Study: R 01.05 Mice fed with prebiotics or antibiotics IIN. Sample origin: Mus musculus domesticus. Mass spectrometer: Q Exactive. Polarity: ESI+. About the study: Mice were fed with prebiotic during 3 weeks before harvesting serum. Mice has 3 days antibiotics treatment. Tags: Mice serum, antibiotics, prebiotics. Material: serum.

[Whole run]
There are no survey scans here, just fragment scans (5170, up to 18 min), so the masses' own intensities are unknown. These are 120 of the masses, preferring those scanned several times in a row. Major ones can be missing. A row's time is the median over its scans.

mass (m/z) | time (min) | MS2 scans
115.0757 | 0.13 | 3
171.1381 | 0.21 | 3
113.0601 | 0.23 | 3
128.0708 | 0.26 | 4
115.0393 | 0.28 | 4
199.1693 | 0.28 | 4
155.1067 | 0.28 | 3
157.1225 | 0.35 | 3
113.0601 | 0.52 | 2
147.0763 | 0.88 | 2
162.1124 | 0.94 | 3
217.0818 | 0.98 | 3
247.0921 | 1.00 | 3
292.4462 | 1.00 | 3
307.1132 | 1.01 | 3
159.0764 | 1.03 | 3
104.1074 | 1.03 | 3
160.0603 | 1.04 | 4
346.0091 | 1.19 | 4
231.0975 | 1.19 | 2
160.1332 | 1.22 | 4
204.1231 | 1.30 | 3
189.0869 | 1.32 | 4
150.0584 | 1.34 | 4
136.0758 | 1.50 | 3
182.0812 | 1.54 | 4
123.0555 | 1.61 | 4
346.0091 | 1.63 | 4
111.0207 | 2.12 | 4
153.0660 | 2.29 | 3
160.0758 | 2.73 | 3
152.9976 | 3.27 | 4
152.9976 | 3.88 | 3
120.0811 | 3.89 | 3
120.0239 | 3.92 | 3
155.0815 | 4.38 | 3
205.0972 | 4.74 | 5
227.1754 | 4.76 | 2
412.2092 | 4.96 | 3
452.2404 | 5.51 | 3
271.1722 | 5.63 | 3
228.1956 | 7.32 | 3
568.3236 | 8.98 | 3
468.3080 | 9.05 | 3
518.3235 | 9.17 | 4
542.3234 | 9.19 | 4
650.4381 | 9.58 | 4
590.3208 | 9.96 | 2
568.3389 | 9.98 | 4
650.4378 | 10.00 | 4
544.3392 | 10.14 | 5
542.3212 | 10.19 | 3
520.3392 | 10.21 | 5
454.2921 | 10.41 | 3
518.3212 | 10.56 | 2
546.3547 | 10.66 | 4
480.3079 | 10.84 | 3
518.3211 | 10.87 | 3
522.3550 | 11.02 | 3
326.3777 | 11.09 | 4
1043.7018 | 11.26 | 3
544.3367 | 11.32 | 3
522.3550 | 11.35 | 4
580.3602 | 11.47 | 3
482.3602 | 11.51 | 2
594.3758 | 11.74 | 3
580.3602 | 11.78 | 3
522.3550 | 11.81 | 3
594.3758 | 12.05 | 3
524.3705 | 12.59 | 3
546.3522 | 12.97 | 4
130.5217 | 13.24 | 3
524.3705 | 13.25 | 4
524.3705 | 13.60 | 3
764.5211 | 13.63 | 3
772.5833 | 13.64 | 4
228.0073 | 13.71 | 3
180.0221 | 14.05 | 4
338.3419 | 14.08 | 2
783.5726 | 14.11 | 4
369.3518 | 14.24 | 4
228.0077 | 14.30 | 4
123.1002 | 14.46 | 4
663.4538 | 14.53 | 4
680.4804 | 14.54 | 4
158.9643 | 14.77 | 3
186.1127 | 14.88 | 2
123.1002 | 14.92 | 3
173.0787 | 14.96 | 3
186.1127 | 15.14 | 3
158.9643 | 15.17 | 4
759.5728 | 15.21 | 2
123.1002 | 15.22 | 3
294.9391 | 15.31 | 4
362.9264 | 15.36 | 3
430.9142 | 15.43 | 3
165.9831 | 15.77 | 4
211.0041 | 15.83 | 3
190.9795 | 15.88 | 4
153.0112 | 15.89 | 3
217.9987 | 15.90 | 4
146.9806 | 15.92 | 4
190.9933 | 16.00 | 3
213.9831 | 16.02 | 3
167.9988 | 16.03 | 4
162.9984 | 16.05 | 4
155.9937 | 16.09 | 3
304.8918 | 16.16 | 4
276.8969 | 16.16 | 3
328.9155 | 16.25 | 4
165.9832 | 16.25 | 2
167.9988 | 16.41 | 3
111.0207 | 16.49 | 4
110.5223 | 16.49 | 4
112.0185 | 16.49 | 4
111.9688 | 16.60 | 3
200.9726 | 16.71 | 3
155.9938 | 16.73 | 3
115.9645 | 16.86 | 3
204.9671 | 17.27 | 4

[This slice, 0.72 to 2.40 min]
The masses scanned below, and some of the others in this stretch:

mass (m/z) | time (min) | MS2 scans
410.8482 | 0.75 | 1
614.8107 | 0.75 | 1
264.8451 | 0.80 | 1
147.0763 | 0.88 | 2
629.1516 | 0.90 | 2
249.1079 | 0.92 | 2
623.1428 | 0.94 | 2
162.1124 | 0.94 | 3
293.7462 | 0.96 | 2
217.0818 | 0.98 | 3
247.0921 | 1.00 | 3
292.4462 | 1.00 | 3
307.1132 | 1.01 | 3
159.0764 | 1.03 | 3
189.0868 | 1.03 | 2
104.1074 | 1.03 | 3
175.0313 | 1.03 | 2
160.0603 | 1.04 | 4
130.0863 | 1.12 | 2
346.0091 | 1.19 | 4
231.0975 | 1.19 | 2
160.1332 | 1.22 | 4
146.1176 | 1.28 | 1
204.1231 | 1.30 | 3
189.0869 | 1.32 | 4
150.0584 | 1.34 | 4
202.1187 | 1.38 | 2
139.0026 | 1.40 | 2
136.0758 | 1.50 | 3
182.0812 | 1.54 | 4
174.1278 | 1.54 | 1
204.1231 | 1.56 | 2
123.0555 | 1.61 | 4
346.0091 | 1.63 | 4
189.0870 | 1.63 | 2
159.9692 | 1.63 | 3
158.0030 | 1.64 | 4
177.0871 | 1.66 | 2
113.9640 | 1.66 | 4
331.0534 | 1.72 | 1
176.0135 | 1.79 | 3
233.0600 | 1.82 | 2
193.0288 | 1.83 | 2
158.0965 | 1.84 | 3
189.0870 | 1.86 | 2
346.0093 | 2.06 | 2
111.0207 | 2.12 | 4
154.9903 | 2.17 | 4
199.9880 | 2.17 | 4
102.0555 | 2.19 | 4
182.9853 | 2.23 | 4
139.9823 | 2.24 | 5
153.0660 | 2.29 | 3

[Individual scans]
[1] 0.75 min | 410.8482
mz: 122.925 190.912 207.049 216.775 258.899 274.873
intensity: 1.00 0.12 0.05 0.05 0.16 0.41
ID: Likely inorganic or metal-containing ion. (p = 0.80)

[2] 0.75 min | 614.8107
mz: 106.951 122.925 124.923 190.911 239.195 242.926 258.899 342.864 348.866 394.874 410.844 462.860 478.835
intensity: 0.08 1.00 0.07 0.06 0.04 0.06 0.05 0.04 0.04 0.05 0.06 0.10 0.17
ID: Likely inorganic or metal-containing ion. (p = 0.65)

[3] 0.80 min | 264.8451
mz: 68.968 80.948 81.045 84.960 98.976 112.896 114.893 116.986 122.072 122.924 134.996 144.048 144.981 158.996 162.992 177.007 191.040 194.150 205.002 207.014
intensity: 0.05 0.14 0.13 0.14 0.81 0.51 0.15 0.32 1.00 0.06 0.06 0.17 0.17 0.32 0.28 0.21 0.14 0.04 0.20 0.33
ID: Not annotated.

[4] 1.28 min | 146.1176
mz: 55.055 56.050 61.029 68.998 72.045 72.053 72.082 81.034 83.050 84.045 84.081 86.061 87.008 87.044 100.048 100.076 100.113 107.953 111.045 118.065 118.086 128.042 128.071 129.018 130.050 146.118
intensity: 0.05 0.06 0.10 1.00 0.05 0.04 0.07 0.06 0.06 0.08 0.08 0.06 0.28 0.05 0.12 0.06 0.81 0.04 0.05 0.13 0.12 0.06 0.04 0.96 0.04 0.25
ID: The ion is C7H16NO2+.

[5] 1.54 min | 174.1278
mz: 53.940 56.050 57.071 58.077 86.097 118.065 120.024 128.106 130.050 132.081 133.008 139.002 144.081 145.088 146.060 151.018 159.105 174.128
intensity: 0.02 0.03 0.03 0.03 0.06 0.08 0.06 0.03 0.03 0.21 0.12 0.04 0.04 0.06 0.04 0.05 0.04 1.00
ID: The ion is C12H16N+. (p = 0.99).
Candidates for C12H15N [M+H]+, with the chance of each: 2,2,4-Trimethyl-1,2-dihydroquinoline, CC1=CC(C)(C)Nc2ccccc21 (0.38); something else (0.62)
Peaks: 56.050 C3H6N+; 57.071 C4H9+; 86.097 C5H12N+ (C7H4 lost); 118.065 C8H8N+ (C4H8 lost); 132.081 C9H10N+ (C3H6 lost); 144.081 C10H10N+ (C2H6 lost); 145.088 C10H11N+•; 159.105 C11H13N+•; 174.128 C12H16N+ (precursor)

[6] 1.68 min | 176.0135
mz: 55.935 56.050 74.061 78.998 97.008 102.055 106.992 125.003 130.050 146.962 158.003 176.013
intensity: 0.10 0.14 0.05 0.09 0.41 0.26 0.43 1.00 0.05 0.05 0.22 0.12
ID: Precursor loses H2O to 158.003.

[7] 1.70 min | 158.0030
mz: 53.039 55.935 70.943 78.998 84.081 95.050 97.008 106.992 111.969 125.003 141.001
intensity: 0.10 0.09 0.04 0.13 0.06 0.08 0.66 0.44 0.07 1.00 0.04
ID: Unassigned.

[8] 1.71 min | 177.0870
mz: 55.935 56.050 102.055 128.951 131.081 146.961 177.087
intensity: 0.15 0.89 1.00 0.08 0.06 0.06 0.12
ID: [M+H]+ of C6H12N2O4; best candidate, uncertain: Ethylenediaminediacetic acid, O=C(O)CNCCNCC(=O)O. (p = 0.70). Class: Carboxylic acids and derivatives.
Candidates for C6H12N2O4 [M+H]+, with the chance of each: Ethylenediaminediacetic acid, O=C(O)CNCCNCC(=O)O (0.70); 2-amino-4-(2-aminoacetyl)oxybutanoic acid, NCC(=O)OCCC(N)C(=O)O (0.05); something else (0.25)
Peaks: 56.050 C3H6N+; 102.055 C4H8NO2+ (C2H5NO2 lost); 131.081 C5H11N2O2+ (CH2O2 lost); 177.087 C6H13N2O4+ (precursor)

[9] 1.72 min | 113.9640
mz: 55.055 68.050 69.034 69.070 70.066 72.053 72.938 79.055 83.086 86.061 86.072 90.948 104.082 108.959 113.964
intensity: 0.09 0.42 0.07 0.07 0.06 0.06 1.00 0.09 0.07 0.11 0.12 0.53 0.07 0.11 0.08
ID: Likely iron adduct ion: FeC2H4NO+. (p = 0.97)

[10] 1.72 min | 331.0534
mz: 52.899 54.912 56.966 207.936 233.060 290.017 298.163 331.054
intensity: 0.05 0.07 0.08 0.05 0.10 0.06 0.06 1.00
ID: The ion is C10H16KN2O8+. This ion alone may not settle the call.

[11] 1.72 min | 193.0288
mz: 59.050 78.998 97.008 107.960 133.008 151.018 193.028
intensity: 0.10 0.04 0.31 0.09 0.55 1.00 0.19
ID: Precursor loses C2H2O to 151.018, C2H4O2 to 133.008.

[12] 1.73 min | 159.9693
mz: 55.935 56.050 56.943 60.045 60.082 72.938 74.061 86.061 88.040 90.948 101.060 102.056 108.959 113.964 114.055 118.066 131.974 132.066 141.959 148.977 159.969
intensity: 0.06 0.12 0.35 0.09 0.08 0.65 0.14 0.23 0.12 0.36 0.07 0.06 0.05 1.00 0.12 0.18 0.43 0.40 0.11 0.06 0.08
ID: Likely inorganic or metal-containing ion. (p = 0.80)

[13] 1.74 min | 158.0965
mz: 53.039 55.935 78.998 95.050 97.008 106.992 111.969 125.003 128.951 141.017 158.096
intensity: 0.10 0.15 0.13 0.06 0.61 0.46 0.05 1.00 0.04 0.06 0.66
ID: Unknown.

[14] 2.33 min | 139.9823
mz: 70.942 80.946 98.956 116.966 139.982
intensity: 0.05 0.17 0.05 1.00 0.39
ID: Likely inorganic or metal-containing ion. (p = 0.80)

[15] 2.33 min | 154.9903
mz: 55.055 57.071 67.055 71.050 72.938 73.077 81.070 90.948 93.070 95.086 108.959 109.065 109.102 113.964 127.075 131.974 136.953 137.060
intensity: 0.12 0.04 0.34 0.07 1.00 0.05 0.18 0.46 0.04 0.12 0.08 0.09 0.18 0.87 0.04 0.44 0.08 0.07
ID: Likely iron adduct ion: FeC4H7N2O+. (p = 0.95)

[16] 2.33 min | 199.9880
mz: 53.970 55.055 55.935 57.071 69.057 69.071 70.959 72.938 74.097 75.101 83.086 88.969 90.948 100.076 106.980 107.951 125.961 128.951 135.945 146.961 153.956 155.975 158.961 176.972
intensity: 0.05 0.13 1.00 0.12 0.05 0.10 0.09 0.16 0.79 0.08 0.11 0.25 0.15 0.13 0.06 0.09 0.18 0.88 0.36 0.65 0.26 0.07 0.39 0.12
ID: Likely inorganic or metal-containing ion. (p = 0.80)

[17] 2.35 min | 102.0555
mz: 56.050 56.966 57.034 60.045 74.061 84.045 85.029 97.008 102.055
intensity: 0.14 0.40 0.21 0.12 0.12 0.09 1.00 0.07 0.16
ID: Ion C4H8NO2+, likely [M+H]+ of C4H7NO2; structure open. (p = 0.74).
Candidates for C4H7NO2 [M+H]+, with the chance of each: Acetoacetamide, CC(=O)CC(N)=O (0.27); something else (0.73)
Peaks: 56.050 C3H6N+ (CH2O2 lost); 57.034 C3H5O+ (CH3NO lost); 60.045 C2H6NO+ (C2H2O lost); 74.061 C3H8NO+ (CO lost); 84.045 C4H6NO+ (H2O lost); 85.029 C4H5O2+ (NH3 lost); 102.055 C4H8NO2+ (precursor)

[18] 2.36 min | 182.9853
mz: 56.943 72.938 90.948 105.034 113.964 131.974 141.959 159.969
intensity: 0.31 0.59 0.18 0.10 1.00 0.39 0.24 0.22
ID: Likely inorganic or metal-containing ion. (p = 0.80)

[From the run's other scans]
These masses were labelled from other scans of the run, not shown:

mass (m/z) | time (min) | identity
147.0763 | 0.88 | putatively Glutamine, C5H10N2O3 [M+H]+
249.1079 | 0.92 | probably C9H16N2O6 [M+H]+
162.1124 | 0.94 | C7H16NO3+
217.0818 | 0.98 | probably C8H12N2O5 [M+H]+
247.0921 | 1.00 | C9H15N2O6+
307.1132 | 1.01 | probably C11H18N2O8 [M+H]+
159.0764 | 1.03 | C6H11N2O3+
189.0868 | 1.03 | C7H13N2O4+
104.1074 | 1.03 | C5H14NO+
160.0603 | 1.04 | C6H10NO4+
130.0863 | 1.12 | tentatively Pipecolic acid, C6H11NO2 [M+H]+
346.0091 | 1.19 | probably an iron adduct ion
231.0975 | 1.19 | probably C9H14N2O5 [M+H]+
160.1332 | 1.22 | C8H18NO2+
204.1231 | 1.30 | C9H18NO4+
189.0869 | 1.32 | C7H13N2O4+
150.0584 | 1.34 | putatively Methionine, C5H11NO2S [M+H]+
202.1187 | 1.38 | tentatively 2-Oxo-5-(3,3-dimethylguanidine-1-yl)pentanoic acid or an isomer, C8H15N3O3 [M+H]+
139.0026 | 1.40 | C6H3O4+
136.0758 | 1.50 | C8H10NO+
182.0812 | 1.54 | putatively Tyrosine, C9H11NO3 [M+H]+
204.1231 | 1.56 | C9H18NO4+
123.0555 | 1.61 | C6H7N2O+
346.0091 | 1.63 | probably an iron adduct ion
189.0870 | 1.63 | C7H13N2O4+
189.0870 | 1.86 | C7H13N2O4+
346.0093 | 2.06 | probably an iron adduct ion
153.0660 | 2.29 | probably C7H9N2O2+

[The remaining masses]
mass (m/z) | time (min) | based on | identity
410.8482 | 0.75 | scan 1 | probably an inorganic or metal-containing ion
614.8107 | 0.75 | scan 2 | probably an inorganic or metal-containing ion
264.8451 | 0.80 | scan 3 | unknown
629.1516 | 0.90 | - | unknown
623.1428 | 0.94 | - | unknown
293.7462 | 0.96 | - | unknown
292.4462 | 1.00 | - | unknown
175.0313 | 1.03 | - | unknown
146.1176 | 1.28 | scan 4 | probably C7H16NO2+
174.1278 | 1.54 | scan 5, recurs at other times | C12H16N+ (perhaps background, or a peak's tail)
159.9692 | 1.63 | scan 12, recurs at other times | probably an inorganic or metal-containing ion (perhaps background, or a peak's tail)
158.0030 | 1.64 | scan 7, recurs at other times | unknown (perhaps background, or a peak's tail)
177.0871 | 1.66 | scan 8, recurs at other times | tentatively Ethylenediaminediacetic acid, C6H12N2O4 [M+H]+ (perhaps background, or a peak's tail)
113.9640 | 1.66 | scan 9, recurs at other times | probably an iron adduct ion (perhaps background, or a peak's tail)
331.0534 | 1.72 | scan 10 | probably C10H16KN2O8+
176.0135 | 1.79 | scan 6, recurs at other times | unknown (perhaps background, or a peak's tail)
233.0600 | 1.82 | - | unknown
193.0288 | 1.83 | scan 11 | unknown
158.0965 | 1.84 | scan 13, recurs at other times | unknown (perhaps background, or a peak's tail)
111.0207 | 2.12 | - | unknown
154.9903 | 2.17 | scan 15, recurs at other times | probably an iron adduct ion (perhaps background, or a peak's tail)
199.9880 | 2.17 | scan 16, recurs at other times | probably an inorganic or metal-containing ion (perhaps background, or a peak's tail)
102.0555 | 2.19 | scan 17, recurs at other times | probably C4H7NO2 [M+H]+ (perhaps background, or a peak's tail)
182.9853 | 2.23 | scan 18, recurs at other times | probably an inorganic or metal-containing ion (perhaps background, or a peak's tail)
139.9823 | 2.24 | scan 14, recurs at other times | probably an inorganic or metal-containing ion (perhaps background, or a peak's tail)